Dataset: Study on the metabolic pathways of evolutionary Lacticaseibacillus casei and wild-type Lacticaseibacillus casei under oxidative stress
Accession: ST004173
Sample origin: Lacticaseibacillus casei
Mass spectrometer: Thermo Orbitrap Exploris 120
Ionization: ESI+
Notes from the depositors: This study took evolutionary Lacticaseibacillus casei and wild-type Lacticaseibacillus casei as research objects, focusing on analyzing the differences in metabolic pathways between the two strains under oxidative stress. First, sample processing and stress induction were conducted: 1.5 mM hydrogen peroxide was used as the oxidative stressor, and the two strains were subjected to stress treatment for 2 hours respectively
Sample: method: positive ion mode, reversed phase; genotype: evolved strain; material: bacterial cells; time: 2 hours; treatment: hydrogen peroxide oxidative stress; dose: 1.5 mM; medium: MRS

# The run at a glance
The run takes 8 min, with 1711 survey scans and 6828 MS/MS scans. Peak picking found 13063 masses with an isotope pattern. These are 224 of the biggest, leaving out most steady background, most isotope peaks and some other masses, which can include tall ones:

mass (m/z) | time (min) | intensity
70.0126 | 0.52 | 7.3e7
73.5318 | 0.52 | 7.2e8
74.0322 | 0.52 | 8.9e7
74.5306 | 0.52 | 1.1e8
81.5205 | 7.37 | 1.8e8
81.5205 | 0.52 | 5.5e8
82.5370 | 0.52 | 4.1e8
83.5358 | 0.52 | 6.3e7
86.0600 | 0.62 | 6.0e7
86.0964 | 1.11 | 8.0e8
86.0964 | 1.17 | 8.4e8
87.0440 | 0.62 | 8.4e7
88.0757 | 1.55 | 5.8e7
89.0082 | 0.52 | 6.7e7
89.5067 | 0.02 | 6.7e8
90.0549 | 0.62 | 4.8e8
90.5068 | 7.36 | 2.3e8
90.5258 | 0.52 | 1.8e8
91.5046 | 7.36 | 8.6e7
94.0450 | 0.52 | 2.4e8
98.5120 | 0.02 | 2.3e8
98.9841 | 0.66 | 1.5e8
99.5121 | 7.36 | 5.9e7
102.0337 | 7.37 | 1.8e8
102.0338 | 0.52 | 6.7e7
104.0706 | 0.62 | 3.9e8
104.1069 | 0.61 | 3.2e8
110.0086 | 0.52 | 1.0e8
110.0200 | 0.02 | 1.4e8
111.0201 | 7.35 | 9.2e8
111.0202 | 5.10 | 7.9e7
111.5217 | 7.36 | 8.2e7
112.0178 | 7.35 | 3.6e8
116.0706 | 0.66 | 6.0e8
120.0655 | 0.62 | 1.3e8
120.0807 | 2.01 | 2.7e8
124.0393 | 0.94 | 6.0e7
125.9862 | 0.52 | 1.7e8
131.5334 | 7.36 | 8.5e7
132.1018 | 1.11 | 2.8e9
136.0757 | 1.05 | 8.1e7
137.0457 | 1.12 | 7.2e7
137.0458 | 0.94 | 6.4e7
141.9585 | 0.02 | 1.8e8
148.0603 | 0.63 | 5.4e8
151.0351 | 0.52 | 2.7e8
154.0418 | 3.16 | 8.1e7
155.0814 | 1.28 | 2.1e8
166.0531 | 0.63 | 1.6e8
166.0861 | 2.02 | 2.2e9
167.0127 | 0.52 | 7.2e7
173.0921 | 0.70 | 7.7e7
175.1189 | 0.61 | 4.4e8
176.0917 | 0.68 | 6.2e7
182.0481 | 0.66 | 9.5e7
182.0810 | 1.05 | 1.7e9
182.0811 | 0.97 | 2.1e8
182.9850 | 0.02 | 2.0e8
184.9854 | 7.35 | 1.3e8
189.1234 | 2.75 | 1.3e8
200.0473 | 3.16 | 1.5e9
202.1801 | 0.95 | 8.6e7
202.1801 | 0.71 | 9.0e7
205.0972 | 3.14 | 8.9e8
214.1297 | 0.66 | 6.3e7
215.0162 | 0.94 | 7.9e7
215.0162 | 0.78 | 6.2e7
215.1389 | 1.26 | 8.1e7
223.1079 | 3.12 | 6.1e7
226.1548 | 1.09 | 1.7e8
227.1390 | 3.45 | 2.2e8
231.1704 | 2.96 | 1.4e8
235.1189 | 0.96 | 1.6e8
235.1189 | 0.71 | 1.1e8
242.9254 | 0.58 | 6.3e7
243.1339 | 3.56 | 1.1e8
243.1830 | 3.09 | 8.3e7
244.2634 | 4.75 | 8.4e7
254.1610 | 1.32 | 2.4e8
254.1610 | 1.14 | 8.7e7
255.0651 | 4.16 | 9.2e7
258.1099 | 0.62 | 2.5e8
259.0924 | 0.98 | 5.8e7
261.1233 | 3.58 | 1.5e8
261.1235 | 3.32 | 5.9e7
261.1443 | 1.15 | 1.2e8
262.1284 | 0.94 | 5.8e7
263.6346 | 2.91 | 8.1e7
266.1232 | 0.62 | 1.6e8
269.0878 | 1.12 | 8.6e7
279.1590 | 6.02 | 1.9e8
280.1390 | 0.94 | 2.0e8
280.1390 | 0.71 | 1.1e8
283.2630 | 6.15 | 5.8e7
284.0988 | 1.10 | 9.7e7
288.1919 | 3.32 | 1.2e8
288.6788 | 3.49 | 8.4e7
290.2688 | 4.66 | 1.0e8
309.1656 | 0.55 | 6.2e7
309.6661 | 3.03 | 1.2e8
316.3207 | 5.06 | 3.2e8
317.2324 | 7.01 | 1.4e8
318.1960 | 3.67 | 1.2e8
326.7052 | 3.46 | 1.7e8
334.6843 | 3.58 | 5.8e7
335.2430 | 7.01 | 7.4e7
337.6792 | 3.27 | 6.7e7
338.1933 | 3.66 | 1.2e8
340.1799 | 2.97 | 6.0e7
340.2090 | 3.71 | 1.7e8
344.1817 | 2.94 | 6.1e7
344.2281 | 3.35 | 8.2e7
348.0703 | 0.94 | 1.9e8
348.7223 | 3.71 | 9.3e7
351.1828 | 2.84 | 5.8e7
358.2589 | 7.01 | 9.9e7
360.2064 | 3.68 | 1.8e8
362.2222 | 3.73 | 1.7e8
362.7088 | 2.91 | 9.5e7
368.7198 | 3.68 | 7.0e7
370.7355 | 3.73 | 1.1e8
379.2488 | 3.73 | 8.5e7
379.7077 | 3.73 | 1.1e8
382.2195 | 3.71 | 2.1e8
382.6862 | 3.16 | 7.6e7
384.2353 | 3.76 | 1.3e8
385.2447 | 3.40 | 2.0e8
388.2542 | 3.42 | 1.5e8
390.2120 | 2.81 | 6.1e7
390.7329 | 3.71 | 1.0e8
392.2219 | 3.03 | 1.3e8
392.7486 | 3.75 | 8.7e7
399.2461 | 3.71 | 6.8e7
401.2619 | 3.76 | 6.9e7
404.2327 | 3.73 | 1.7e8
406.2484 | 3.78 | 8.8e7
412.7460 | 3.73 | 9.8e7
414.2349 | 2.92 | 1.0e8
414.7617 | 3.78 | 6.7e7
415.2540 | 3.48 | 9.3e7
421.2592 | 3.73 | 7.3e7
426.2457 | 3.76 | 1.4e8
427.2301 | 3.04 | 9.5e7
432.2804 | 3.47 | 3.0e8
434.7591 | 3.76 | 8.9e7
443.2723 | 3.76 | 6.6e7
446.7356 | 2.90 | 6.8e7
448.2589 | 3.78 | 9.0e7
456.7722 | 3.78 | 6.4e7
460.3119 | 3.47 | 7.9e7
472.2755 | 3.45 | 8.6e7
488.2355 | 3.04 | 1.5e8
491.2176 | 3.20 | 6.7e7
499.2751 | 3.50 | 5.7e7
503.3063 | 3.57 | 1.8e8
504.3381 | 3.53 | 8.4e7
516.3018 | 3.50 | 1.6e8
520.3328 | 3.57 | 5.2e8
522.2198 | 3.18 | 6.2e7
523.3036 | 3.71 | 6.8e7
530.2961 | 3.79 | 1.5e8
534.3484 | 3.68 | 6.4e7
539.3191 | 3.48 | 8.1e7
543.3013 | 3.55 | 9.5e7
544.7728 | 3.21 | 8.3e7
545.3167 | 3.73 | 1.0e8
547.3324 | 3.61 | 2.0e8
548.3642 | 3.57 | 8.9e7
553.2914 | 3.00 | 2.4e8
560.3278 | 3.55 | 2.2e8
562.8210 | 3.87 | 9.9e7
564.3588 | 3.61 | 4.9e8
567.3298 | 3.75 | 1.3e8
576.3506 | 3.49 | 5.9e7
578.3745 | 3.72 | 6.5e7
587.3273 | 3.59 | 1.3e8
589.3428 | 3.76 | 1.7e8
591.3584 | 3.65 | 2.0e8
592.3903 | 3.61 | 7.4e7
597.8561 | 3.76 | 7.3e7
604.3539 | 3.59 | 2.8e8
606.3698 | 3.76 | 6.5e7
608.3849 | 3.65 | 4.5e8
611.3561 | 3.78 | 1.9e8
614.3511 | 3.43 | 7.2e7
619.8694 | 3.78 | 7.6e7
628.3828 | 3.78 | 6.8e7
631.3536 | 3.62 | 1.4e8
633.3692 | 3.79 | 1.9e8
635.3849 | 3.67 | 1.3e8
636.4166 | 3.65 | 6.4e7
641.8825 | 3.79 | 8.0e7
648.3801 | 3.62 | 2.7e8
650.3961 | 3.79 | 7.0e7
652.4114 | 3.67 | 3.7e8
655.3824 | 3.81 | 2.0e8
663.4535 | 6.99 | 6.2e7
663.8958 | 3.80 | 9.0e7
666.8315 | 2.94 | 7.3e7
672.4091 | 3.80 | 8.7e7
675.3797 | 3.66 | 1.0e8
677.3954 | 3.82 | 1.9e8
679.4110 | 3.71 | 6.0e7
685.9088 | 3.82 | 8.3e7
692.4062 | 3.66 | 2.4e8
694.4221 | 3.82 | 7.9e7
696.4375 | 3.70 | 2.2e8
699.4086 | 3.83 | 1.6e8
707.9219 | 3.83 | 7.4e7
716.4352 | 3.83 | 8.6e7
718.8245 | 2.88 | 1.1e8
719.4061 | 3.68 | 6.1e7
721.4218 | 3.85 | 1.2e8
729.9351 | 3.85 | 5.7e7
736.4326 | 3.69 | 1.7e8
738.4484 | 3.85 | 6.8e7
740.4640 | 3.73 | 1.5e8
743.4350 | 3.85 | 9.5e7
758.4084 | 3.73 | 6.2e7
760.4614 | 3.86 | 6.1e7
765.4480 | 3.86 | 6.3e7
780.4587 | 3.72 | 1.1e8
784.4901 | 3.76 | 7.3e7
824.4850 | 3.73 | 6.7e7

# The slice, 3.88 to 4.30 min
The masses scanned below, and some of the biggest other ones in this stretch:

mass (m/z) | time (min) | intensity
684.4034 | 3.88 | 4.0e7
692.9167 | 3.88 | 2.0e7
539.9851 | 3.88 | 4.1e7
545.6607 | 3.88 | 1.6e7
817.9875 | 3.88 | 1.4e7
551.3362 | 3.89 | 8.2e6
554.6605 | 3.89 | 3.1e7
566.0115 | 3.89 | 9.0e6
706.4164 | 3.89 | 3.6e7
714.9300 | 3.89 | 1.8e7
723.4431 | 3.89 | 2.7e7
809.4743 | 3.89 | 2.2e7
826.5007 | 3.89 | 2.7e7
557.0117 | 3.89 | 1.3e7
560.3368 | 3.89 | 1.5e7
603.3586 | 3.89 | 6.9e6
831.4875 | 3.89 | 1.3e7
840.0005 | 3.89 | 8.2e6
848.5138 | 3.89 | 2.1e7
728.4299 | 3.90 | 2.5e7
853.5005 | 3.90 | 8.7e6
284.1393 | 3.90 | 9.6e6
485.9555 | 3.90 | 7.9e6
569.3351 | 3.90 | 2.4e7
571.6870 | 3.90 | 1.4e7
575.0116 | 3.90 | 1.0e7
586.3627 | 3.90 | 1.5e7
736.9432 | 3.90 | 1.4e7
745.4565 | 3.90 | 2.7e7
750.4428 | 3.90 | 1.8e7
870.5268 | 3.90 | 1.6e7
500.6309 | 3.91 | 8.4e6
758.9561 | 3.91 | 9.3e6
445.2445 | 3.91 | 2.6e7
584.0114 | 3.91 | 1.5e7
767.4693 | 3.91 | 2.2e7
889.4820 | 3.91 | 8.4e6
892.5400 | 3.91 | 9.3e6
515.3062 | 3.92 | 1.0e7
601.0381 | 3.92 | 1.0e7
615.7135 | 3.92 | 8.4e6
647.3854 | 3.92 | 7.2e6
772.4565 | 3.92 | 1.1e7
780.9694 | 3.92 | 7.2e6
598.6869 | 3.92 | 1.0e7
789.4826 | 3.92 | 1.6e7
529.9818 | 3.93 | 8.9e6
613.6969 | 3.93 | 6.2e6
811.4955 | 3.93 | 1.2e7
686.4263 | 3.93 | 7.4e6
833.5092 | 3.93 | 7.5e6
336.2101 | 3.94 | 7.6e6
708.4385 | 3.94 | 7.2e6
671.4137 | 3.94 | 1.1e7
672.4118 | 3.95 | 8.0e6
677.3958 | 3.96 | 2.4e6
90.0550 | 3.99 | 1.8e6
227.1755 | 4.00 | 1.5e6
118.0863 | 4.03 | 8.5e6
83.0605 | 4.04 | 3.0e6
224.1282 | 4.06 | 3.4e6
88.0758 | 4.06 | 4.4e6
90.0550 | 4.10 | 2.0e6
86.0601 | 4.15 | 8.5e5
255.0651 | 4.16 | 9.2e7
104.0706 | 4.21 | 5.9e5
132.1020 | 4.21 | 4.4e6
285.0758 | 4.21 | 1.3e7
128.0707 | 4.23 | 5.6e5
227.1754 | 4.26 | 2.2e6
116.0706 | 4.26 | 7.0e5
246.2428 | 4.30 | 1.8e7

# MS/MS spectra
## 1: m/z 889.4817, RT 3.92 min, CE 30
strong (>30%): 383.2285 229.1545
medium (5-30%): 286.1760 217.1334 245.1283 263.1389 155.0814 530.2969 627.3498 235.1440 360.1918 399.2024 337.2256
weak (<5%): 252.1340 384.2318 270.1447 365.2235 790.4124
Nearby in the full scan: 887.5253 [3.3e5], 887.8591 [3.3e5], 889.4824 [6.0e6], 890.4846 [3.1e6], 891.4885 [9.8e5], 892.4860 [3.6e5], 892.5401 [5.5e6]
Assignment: Tentatively CCC(C)C(NC(=O)C1CCCN1C(=O)CNC(=O)C1CCCN1C(=O)C(Cc1ccccc1)NC(=O)C1CCCN1C(=O)C(Cc1ccc(O)cc1)NC(=O)C(N)C(C)C)C(=O)O or a related isomer (C46H64N8O10, [M+H]+). Likely class: Carboxylic acids and derivatives.
Peak assignments: 627.3498 = C32H47N6O7+; 360.1918 = C19H26N3O4+; 286.1760 = C13H24N3O4+; 263.1389 = C14H19N2O3+; 252.1340 = C12H18N3O3+; 245.1283 = C14H17N2O2+; 235.1440 = C13H19N2O2+; 229.1545 = C11H21N2O3+; 217.1334 = C13H17N2O+; 155.0814 = C7H11N2O2+
Structure candidates for C46H64N8O10 [M+H]+, most likely first: CCC(C)C(NC(=O)C1CCCN1C(=O)CNC(=O)C1CCCN1C(=O)C(Cc1ccccc1)NC(=O)C1CCCN1C(=O)C(Cc1ccc(O)cc1)NC(=O)C(N)C(C)C)C(=O)O: 37%; CCC(C)C(NC(=O)C1CCCN1C(=O)CNC(=O)C1CCCN1C(=O)C(Cc1ccccc1)NC(=O)C1CCCN1C(=O)C(NC(=O)C(N)Cc1ccc(O)cc1)C(C)C)C(=O)O (in silico): 3%; none of these: 60%

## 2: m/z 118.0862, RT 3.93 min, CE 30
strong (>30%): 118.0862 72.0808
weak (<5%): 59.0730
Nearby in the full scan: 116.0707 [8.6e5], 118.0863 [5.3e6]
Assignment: Composition C5H12NO2+; not identified further. Likely class: Carboxylic acids and derivatives.
Peak assignments: 118.0862 = precursor; 72.0808 = C4H10N+ loss of CH2O2

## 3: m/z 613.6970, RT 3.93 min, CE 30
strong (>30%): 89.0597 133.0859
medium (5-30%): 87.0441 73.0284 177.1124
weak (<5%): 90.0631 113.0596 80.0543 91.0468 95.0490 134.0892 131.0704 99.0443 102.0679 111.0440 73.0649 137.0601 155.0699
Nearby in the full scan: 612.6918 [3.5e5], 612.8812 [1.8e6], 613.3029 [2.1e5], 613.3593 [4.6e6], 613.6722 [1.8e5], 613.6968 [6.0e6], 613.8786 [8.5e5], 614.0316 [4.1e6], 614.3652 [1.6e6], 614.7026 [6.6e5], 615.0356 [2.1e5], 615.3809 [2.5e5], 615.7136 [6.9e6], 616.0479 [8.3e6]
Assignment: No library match. No confident formula. Low-mass fragments fit 133.0859 C6H13O3+, 89.0597 C4H9O2+, 87.0441 C4H7O2+, 73.0284 C3H5O2+. Commonly read as 133.0859 (polyethylene glycol unit), 89.0597 (polyethylene glycol unit), though other structures fit. The spectrum may be mixed.

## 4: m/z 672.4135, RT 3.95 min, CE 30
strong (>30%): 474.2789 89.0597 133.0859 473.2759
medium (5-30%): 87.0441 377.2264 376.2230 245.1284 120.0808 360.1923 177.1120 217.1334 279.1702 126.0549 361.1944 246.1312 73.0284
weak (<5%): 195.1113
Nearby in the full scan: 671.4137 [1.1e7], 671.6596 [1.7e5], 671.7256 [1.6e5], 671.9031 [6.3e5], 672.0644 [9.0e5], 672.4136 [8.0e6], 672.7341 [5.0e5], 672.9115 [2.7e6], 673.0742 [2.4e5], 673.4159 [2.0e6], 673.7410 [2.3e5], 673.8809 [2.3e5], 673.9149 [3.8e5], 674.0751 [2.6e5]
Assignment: Likely formula C35H54N6O7 ([M+H]+, ion C35H55N6O7+). The selected precursor is its M+1 isotope peak.

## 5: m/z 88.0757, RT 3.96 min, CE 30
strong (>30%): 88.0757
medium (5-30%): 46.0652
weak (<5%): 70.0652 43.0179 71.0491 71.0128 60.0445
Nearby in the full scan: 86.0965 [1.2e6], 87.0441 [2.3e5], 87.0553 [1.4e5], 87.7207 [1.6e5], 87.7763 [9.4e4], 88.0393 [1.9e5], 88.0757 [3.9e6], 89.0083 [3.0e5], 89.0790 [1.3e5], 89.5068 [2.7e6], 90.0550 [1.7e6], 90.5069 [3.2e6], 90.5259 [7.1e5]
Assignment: Likely formula C4H9NO ([M+H]+, ion C4H10NO+).
Peak assignments: 88.0757 = precursor; 71.0491 = C4H7O+ loss of NH3; 70.0652 = C4H8N+ loss of H2O; 60.0445 = C2H6NO+ loss of C2H4; 46.0652 = C2H8N+ loss of C2H2O; 43.0179 = C2H3O+ loss of C2H7N
Structure candidates for C4H9NO [M+H]+, most likely first: Dimethylacetamide, CC(=O)N(C)C: 29%; N-ethylacetamide, CCNC(C)=O: 5%; Isobutyramide, CC(C)C(N)=O: 3%; none of these: 63%

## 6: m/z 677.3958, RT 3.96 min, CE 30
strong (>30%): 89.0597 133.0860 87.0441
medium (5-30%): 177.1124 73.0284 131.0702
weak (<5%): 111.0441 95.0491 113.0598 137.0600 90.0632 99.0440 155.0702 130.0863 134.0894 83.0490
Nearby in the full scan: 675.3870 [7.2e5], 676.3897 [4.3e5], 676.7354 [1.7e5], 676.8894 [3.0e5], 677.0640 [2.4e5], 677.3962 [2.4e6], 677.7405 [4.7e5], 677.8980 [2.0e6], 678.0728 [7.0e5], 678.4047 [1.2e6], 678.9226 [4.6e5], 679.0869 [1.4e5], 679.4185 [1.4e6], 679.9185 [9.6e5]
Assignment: Likely formula C30H60O16 ([M+H]+, ion C30H61O16+). The spectrum may be mixed.
Peak assignments: 177.1124 = C8H17O4+; 133.0860 = C6H13O3+; 131.0702 = C6H11O3+; 113.0598 = C6H9O2+; 111.0441 = C6H7O2+; 95.0491 = C6H7O+; 89.0597 = C4H9O2+; 87.0441 = C4H7O2+; 73.0284 = C3H5O2+
Structure candidates for C30H60O16 [M+H]+, most likely first: CC(=O)OCCOCCOCCOCCOCCOCCOCCOCCOCCOCCOCCOCCOCCOCCO (in silico): 14%; COC(=O)CCOCCOCCOCCOCCOCCOCCOCCOCCOCCOCCOCCOCCOCCO (in silico): 3%; OCCOCCOCCOCCOCCOCCOC=COCCOCCOCCOCCOCCOCCOCCOCCO (in silico): 3%; none of these: 80%

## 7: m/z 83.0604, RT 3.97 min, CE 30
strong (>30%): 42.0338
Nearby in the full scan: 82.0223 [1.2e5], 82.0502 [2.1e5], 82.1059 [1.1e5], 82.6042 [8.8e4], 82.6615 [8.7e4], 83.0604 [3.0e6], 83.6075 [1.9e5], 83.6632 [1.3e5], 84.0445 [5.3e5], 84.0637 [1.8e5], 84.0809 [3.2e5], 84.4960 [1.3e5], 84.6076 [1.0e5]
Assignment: Composition C4H7N2+; not identified further.
Peak assignments: 42.0338 = C2H4N+ loss of C2H3N

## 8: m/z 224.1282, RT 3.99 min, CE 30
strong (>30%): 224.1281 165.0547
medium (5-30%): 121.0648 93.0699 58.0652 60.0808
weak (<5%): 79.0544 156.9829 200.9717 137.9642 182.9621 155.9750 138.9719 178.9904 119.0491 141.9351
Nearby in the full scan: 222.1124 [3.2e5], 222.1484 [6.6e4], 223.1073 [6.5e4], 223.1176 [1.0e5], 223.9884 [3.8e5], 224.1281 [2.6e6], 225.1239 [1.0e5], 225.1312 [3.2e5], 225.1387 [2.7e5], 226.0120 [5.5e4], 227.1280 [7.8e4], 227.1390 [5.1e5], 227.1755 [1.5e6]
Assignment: Composition C12H18NO3+; not identified further.
Peak assignments: 224.1281 = precursor; 165.0547 = C9H9O3+ loss of C3H9N; 121.0648 = C8H9O+ loss of C4H9NO2; 93.0699 = C7H9+ loss of C5H9NO3; 79.0544 = C6H7+ loss of C6H11NO3; 60.0808 = C3H10N+ loss of C9H8O3; 58.0652 = C3H8N+ loss of C9H10O3

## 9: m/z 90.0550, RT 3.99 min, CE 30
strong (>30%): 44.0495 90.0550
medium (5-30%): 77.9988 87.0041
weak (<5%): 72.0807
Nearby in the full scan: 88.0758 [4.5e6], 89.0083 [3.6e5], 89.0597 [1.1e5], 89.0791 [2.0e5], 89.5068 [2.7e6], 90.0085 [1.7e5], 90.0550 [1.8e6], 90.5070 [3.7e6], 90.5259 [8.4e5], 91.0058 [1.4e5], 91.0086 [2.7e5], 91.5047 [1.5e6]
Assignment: Likely formula C3H7NO2 ([M+H]+, ion C3H8NO2+). Likely class: Carboxylic acids and derivatives.
Peak assignments: 90.0550 = precursor; 44.0495 = C2H6N+ loss of CH2O2
Structure candidates for C3H7NO2 [M+H]+, most likely first: Alanine, CC(N)C(=O)O: 29%; Sarcosine, CNCC(=O)O: 12%; none of these: 59%

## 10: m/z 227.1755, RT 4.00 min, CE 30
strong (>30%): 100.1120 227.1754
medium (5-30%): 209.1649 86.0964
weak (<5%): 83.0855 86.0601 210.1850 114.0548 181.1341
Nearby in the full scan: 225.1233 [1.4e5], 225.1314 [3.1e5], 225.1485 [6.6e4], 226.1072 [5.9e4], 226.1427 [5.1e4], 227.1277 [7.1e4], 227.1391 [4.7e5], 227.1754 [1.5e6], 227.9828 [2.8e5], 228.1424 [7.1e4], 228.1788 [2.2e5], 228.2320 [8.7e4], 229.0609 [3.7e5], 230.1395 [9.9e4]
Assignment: Composition C12H23N2O2+; not identified further.
Peak assignments: 227.1754 = precursor; 209.1649 = C12H21N2O+ loss of H2O; 100.1120 = C6H14N+ loss of C6H9NO2; 86.0964 = C5H12N+ loss of C7H11NO2

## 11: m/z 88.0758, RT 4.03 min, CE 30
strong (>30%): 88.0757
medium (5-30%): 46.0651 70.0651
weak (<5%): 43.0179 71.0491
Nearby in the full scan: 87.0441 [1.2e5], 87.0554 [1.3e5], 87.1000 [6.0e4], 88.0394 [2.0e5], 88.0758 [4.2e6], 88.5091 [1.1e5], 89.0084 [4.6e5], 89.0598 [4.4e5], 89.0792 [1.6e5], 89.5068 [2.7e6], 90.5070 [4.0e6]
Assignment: Likely formula C4H9NO ([M+H]+, ion C4H10NO+).
Peak assignments: 88.0757 = precursor; 71.0491 = C4H7O+ loss of NH3; 70.0651 = C4H8N+ loss of H2O; 46.0651 = C2H8N+ loss of C2H2O; 43.0179 = C2H3O+ loss of C2H7N
Structure candidates for C4H9NO [M+H]+, most likely first: Dimethylacetamide, CC(=O)N(C)C: 37%; N-ethylacetamide, CCNC(C)=O: 11%; none of these: 52%

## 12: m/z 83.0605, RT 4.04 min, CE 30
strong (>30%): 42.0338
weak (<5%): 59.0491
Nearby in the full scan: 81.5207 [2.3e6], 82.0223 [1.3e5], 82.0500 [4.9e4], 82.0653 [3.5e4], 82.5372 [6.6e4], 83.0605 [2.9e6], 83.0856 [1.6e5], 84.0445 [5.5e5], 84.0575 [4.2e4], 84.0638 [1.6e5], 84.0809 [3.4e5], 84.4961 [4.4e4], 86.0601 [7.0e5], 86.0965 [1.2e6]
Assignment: Composition C4H7N2+; not identified further.
Peak assignments: 42.0338 = C2H4N+ loss of C2H3N

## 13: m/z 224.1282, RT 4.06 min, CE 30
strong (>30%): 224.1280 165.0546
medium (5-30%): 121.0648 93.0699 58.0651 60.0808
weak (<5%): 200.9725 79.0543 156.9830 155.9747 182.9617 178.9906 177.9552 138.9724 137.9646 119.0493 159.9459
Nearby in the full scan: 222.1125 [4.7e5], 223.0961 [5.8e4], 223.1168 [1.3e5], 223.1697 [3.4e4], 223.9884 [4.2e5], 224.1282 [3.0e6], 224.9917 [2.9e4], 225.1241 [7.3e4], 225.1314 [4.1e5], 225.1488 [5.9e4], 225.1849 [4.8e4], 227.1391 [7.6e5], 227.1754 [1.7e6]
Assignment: Composition C12H18NO3+; not identified further.
Peak assignments: 224.1280 = precursor; 165.0546 = C9H9O3+ loss of C3H9N; 121.0648 = C8H9O+ loss of C4H9NO2; 93.0699 = C7H9+ loss of C5H9NO3; 79.0543 = C6H7+ loss of C6H11NO3; 60.0808 = C3H10N+ loss of C9H8O3; 58.0651 = C3H8N+ loss of C9H10O3

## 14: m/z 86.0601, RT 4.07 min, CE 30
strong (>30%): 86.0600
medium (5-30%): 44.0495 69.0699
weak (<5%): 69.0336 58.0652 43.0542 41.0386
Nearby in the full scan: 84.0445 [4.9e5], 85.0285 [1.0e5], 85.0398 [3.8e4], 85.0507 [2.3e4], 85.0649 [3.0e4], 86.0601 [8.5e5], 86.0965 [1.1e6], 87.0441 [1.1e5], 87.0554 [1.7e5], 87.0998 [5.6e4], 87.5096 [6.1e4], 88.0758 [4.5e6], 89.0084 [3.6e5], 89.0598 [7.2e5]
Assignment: Likely formula C4H7NO ([M+H]+, ion C4H8NO+).
Peak assignments: 86.0600 = precursor; 69.0336 = C4H5O+ loss of NH3; 58.0652 = C3H8N+ loss of CO; 44.0495 = C2H6N+ loss of C2H2O; 43.0542 = C3H7+ loss of HNCO; 41.0386 = C3H5+ loss of CH3NO

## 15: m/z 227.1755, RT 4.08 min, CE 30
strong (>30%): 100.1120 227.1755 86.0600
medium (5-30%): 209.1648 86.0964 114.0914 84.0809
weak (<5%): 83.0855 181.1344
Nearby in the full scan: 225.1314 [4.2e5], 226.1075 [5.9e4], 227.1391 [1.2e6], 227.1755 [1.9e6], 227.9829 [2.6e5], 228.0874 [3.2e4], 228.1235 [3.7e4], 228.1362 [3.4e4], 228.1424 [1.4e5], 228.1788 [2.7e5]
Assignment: Composition C12H23N2O2+; not identified further.
Peak assignments: 227.1755 = precursor; 209.1648 = C12H21N2O+ loss of H2O; 114.0914 = C6H12NO+ loss of C6H11NO; 100.1120 = C6H14N+ loss of C6H9NO2; 86.0964 = C5H12N+ loss of C7H11NO2; 86.0600 = C4H8NO+ loss of C8H15NO; 84.0809 = C5H10N+ loss of C7H13NO2

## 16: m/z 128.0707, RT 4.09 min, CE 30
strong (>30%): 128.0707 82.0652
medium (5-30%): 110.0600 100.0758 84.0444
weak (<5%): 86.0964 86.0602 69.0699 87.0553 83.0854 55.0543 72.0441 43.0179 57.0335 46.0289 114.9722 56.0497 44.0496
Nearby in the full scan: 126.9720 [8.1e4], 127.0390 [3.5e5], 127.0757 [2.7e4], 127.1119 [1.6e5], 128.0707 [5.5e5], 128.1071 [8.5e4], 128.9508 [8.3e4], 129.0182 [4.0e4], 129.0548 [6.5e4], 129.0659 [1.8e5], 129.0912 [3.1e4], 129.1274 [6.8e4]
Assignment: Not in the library, but it fragments like Hymexazol (Cc1cc(=O)[nH]o1) offset by +28.0313 = +C2H4. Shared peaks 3, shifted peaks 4. So [M+H]+ of C6H9NO2. The link is tentative.
Peak assignments: 128.0707 = precursor; 110.0600 = C6H8NO+ loss of H2O; 100.0758 = C5H10NO+ loss of CO; 82.0652 = C5H8N+ loss of CH2O2; 72.0441 = C3H6NO+ loss of C3H4O; 56.0497 = C3H6N+ loss of C3H4O2; 44.0496 = C2H6N+ loss of C4H4O2; 43.0179 = C2H3O+ loss of C4H7NO

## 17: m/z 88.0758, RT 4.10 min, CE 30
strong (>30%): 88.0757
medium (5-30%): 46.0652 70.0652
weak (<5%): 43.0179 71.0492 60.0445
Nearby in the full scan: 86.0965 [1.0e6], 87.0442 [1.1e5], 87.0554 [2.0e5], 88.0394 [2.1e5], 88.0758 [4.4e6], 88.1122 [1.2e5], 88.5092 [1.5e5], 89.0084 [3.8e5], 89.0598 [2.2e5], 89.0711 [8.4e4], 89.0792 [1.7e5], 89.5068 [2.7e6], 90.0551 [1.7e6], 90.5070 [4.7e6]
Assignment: Likely formula C4H9NO ([M+H]+, ion C4H10NO+).
Peak assignments: 88.0757 = precursor; 71.0492 = C4H7O+ loss of NH3; 70.0652 = C4H8N+ loss of H2O; 60.0445 = C2H6NO+ loss of C2H4; 46.0652 = C2H8N+ loss of C2H2O; 43.0179 = C2H3O+ loss of C2H7N
Structure candidates for C4H9NO [M+H]+, most likely first: Dimethylacetamide, CC(=O)N(C)C: 37%; N-ethylacetamide, CCNC(C)=O: 11%; none of these: 52%

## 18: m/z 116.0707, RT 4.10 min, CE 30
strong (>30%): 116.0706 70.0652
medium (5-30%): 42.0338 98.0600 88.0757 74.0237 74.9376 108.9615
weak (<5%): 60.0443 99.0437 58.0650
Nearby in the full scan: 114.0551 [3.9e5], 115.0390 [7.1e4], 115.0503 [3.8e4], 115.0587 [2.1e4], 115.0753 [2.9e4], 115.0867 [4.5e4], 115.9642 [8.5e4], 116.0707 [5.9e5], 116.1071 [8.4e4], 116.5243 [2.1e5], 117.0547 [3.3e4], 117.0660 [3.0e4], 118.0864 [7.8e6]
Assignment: Composition C5H10NO2+; not identified further. Likely class: Carboxylic acids and derivatives.
Peak assignments: 116.0706 = precursor; 98.0600 = C5H8NO+ loss of H2O; 88.0757 = C4H10NO+ loss of CO; 74.0237 = C2H4NO2+ loss of C3H6; 70.0652 = C4H8N+ loss of CH2O2; 60.0443 = C2H6NO+ loss of C3H4O; 42.0338 = C2H4N+ loss of C3H6O2

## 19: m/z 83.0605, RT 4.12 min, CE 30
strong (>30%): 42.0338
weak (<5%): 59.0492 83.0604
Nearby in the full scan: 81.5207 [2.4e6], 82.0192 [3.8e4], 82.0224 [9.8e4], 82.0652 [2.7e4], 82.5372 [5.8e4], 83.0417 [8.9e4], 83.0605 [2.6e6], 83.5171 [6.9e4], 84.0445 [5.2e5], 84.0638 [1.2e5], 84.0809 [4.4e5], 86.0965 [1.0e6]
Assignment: Composition C4H7N2+; not identified further.
Peak assignments: 83.0604 = precursor; 42.0338 = C2H4N+ loss of C2H3N

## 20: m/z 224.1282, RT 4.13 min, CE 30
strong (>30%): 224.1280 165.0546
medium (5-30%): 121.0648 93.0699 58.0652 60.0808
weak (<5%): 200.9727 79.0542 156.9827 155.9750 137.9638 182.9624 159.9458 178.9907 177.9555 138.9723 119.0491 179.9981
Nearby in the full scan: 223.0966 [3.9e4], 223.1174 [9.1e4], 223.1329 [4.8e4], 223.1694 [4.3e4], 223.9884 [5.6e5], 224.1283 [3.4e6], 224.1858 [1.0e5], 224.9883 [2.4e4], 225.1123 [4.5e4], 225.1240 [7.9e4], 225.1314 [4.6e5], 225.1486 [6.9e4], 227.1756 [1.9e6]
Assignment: Composition C12H18NO3+; not identified further.
Peak assignments: 224.1280 = precursor; 165.0546 = C9H9O3+ loss of C3H9N; 121.0648 = C8H9O+ loss of C4H9NO2; 93.0699 = C7H9+ loss of C5H9NO3; 79.0542 = C6H7+ loss of C6H11NO3; 60.0808 = C3H10N+ loss of C9H8O3; 58.0652 = C3H8N+ loss of C9H10O3

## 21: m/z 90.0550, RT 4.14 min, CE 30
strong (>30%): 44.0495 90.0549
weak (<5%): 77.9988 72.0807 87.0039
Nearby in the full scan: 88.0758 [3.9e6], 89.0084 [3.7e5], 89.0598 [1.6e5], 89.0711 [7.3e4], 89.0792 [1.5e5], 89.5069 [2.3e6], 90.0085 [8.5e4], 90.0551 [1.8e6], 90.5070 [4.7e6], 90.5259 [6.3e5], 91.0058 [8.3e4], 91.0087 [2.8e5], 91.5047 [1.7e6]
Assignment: Likely formula C3H7NO2 ([M+H]+, ion C3H8NO2+). Likely class: Carboxylic acids and derivatives.
Peak assignments: 90.0549 = precursor; 44.0495 = C2H6N+ loss of CH2O2
Structure candidates for C3H7NO2 [M+H]+, most likely first: Alanine, CC(N)C(=O)O: 29%; Sarcosine, CNCC(=O)O: 12%; none of these: 59%

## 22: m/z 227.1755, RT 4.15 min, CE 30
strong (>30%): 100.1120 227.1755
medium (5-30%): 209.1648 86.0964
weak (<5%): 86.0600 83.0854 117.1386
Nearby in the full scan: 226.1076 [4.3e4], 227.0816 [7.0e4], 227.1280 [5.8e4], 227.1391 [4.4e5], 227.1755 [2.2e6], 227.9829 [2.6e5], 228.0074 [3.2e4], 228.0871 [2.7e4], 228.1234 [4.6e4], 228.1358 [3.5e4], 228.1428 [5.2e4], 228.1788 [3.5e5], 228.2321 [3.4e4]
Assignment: Composition C12H23N2O2+; not identified further.
Peak assignments: 227.1755 = precursor; 209.1648 = C12H21N2O+ loss of H2O; 100.1120 = C6H14N+ loss of C6H9NO2; 86.0964 = C5H12N+ loss of C7H11NO2

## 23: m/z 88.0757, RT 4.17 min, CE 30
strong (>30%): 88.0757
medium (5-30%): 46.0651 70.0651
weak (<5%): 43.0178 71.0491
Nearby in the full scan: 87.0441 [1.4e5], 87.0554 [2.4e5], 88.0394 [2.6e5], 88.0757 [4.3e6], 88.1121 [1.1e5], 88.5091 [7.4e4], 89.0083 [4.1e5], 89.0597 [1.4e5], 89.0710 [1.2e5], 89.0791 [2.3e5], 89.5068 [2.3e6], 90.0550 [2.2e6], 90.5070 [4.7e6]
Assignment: Likely formula C4H9NO ([M+H]+, ion C4H10NO+).
Peak assignments: 88.0757 = precursor; 71.0491 = C4H7O+ loss of NH3; 70.0651 = C4H8N+ loss of H2O; 46.0651 = C2H8N+ loss of C2H2O; 43.0178 = C2H3O+ loss of C2H7N
Structure candidates for C4H9NO [M+H]+, most likely first: Dimethylacetamide, CC(=O)N(C)C: 21%; N-ethylacetamide, CCNC(C)=O: 11%; none of these: 68%

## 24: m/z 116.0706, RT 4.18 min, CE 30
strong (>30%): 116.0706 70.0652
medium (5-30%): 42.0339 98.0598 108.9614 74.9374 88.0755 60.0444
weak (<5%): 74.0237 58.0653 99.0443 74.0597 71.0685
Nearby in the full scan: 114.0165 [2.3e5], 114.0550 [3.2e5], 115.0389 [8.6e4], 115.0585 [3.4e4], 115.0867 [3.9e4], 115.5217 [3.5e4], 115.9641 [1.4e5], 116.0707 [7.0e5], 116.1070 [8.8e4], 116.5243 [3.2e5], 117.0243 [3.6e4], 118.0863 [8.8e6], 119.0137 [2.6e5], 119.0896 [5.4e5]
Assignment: Composition C5H10NO2+; not identified further. Likely class: Carboxylic acids and derivatives.
Peak assignments: 116.0706 = precursor; 98.0598 = C5H8NO+ loss of H2O; 88.0755 = C4H10NO+ loss of CO; 74.0237 = C2H4NO2+ loss of C3H6; 70.0652 = C4H8N+ loss of CH2O2; 60.0444 = C2H6NO+ loss of C3H4O; 42.0339 = C2H4N+ loss of C3H6O2

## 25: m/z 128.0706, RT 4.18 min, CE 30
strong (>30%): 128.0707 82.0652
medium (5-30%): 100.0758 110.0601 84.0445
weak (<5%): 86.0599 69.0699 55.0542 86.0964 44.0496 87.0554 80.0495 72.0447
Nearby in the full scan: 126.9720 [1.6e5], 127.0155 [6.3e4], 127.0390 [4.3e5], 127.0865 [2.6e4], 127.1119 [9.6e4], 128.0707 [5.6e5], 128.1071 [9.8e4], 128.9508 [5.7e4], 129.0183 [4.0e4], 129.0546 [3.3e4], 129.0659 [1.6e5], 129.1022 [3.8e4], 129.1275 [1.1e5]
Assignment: Composition C6H10NO2+; not identified further.
Peak assignments: 128.0707 = precursor; 110.0601 = C6H8NO+ loss of H2O; 100.0758 = C5H10NO+ loss of CO; 86.0599 = C4H8NO+ loss of C2H2O; 84.0445 = C4H6NO+ loss of C2H4O; 82.0652 = C5H8N+ loss of CH2O2; 69.0699 = C5H9+ loss of CHNO2; 55.0542 = C4H7+ loss of C2H3NO2

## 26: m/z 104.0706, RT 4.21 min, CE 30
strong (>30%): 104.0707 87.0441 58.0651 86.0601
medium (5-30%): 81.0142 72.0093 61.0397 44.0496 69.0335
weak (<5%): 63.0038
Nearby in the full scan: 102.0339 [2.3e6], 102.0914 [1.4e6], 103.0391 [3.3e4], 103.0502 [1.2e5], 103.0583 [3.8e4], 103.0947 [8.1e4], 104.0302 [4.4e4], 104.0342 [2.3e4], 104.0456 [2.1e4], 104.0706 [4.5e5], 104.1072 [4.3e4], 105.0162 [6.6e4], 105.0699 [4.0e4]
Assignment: Likely formula C4H9NO2 ([M+H]+, ion C4H10NO2+).
Peak assignments: 104.0707 = precursor; 87.0441 = C4H7O2+ loss of NH3; 86.0601 = C4H8NO+ loss of H2O; 69.0335 = C4H5O+ loss of H2O + NH3; 58.0651 = C3H8N+ loss of CH2O2; 44.0496 = C2H6N+ loss of C2H4O2
Structure candidates for C4H9NO2 [M+H]+, most likely first: gamma-Aminobutyric acid, NCCCC(=O)O: 19%; none of these: 81%

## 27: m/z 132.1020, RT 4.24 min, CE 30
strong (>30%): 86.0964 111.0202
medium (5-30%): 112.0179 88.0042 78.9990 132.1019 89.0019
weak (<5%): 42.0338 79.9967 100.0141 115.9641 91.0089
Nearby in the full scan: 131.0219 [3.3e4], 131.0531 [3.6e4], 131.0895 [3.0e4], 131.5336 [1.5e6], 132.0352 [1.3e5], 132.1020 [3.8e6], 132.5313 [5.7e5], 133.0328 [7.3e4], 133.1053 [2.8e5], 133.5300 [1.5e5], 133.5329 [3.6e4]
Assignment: Composition C6H14NO2+; not identified further. Possibly formed in the source.
Peak assignments: 132.1019 = precursor; 86.0964 = C5H12N+ loss of CH2O2; 42.0338 = C2H4N+ loss of C4H10O2

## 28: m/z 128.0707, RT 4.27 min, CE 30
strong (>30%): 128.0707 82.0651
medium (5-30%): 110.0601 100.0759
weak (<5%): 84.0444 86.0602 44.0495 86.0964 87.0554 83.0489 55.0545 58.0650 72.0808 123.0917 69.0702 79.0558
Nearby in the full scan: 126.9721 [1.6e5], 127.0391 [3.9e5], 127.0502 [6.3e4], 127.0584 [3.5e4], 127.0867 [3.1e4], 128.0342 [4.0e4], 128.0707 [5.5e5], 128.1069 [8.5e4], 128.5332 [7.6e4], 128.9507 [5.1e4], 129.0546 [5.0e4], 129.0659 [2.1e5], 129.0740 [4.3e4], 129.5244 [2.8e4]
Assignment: Composition C6H10NO2+; not identified further. Possibly formed in the source.
Peak assignments: 128.0707 = precursor; 110.0601 = C6H8NO+ loss of H2O; 100.0759 = C5H10NO+ loss of CO; 86.0602 = C4H8NO+ loss of C2H2O; 84.0444 = C4H6NO+ loss of C2H4O; 82.0651 = C5H8N+ loss of CH2O2; 44.0495 = C2H6N+ loss of C4H4O2

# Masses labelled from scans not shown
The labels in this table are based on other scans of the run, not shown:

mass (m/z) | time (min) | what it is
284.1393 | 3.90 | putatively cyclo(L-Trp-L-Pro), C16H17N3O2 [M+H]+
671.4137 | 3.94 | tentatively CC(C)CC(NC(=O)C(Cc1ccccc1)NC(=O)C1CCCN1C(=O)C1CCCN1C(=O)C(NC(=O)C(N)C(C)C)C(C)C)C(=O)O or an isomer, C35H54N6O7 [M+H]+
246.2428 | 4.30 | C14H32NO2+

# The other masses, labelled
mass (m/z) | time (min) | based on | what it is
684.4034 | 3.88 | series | probably a PEG-type polymer or detergent, one of a series with steps of C2H4O
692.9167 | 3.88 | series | probably a PEG-type polymer or detergent, one of a series with steps of C2H4O
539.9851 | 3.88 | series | probably a PEG-type polymer or detergent, one of a series with steps of C2H4O
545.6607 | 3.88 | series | probably a PEG-type polymer or detergent, one of a series with steps of C2H4O
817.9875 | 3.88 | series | probably a PEG-type polymer or detergent, one of a series with steps of C2H4O
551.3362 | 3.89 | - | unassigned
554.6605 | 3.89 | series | probably a PEG-type polymer or detergent, one of a series with steps of C2H4O
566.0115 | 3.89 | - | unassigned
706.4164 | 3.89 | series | probably a PEG-type polymer or detergent, one of a series with steps of C2H4O
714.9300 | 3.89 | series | probably a PEG-type polymer or detergent, one of a series with steps of C2H4O
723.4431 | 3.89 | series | probably a PEG-type polymer or detergent, one of a series with steps of C2H4O
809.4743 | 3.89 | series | probably a PEG-type polymer or detergent, one of a series with steps of C2H4O
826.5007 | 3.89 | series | probably a PEG-type polymer or detergent, one of a series with steps of C2H4O
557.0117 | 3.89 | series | probably a PEG-type polymer or detergent, one of a series with steps of C2H4O
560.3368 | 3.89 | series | probably a PEG-type polymer or detergent, one of a series with steps of C2H4O
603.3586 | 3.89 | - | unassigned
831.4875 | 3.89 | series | probably a PEG-type polymer or detergent, one of a series with steps of C2H4O
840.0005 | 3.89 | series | probably a PEG-type polymer or detergent, one of a series with steps of C2H4O
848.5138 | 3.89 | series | probably a PEG-type polymer or detergent, one of a series with steps of C2H4O
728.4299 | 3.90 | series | probably a PEG-type polymer or detergent, one of a series with steps of C2H4O
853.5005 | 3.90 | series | probably a PEG-type polymer or detergent, one of a series with steps of C2H4O
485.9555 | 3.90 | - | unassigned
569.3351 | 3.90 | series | probably a PEG-type polymer or detergent, one of a series with steps of C2H4O
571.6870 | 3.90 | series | probably a PEG-type polymer or detergent, one of a series with steps of C2H4O
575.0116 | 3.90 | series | probably a PEG-type polymer or detergent, one of a series with steps of C2H4O
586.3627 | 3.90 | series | probably a PEG-type polymer or detergent, one of a series with steps of C2H4O
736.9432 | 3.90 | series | probably a PEG-type polymer or detergent, one of a series with steps of C2H4O
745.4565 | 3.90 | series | probably a PEG-type polymer or detergent, one of a series with steps of C2H4O
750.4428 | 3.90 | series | probably a PEG-type polymer or detergent, one of a series with steps of C2H4O
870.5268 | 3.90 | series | probably a PEG-type polymer or detergent, one of a series with steps of C2H4O
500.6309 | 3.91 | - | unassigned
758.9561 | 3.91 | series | probably a PEG-type polymer or detergent, one of a series with steps of C2H4O
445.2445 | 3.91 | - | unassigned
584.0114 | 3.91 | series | probably a PEG-type polymer or detergent, one of a series with steps of C2H4O
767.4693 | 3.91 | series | probably a PEG-type polymer or detergent, one of a series with steps of C2H4O
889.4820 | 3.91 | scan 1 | tentatively CCC(C)C(NC(=O)C1CCCN1C(=O)CNC(=O)C1CCCN1C(=O)C(Cc1ccccc1)NC(=O)C1CCCN1C(=O)C(Cc1ccc(O)cc1)NC(=O)C(N)C(C)C)C(=O)O or an isomer, C46H64N8O10 [M+H]+
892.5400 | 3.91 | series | probably a PEG-type polymer or detergent, one of a series with steps of C2H4O
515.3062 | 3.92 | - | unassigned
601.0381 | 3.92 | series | probably a PEG-type polymer or detergent, one of a series with steps of C2H4O
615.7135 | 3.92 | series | probably a PEG-type polymer or detergent, one of a series with steps of C2H4O
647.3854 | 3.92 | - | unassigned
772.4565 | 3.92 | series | probably a PEG-type polymer or detergent, one of a series with steps of C2H4O
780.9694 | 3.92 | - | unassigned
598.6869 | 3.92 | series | probably a PEG-type polymer or detergent, one of a series with steps of C2H4O
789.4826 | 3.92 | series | probably a PEG-type polymer or detergent, one of a series with steps of C2H4O
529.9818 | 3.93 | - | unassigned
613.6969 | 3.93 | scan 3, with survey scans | probably an isotope peak of 613.3599
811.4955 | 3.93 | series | probably a PEG-type polymer or detergent, one of a series with steps of C2H4O
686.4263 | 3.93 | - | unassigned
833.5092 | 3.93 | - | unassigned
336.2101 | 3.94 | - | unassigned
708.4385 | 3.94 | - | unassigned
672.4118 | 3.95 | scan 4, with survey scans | probably an isotope peak of 671.4137
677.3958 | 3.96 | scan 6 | probably C30H60O16 [M+H]+ (the spectrum may be mixed)
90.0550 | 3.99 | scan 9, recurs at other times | probably C3H7NO2 [M+H]+ (perhaps background, or a peak's tail)
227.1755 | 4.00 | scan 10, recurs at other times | C12H23N2O2+ (perhaps background, or a peak's tail)
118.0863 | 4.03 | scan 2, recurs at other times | C5H12NO2+ (perhaps background, or a peak's tail)
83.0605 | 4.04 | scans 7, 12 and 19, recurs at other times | C4H7N2+ (perhaps background, or a peak's tail)
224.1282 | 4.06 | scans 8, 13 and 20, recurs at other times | C12H18NO3+ (perhaps background, or a peak's tail)
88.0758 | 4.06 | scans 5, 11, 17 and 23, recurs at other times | probably C4H9NO [M+H]+ (perhaps background, or a peak's tail)
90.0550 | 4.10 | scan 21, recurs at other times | probably C3H7NO2 [M+H]+ (perhaps background, or a peak's tail)
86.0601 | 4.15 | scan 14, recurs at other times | probably C4H7NO [M+H]+ (perhaps background, or a peak's tail)
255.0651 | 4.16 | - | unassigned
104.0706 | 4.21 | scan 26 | probably C4H9NO2 [M+H]+
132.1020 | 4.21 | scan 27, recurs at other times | probably C6H14NO2+ (perhaps background, or a peak's tail)
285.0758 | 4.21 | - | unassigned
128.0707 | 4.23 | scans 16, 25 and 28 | probably C6H9NO2 [M+H]+
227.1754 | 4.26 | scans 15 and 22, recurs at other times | C12H23N2O2+ (perhaps background, or a peak's tail)
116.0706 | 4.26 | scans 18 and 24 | C5H10NO2+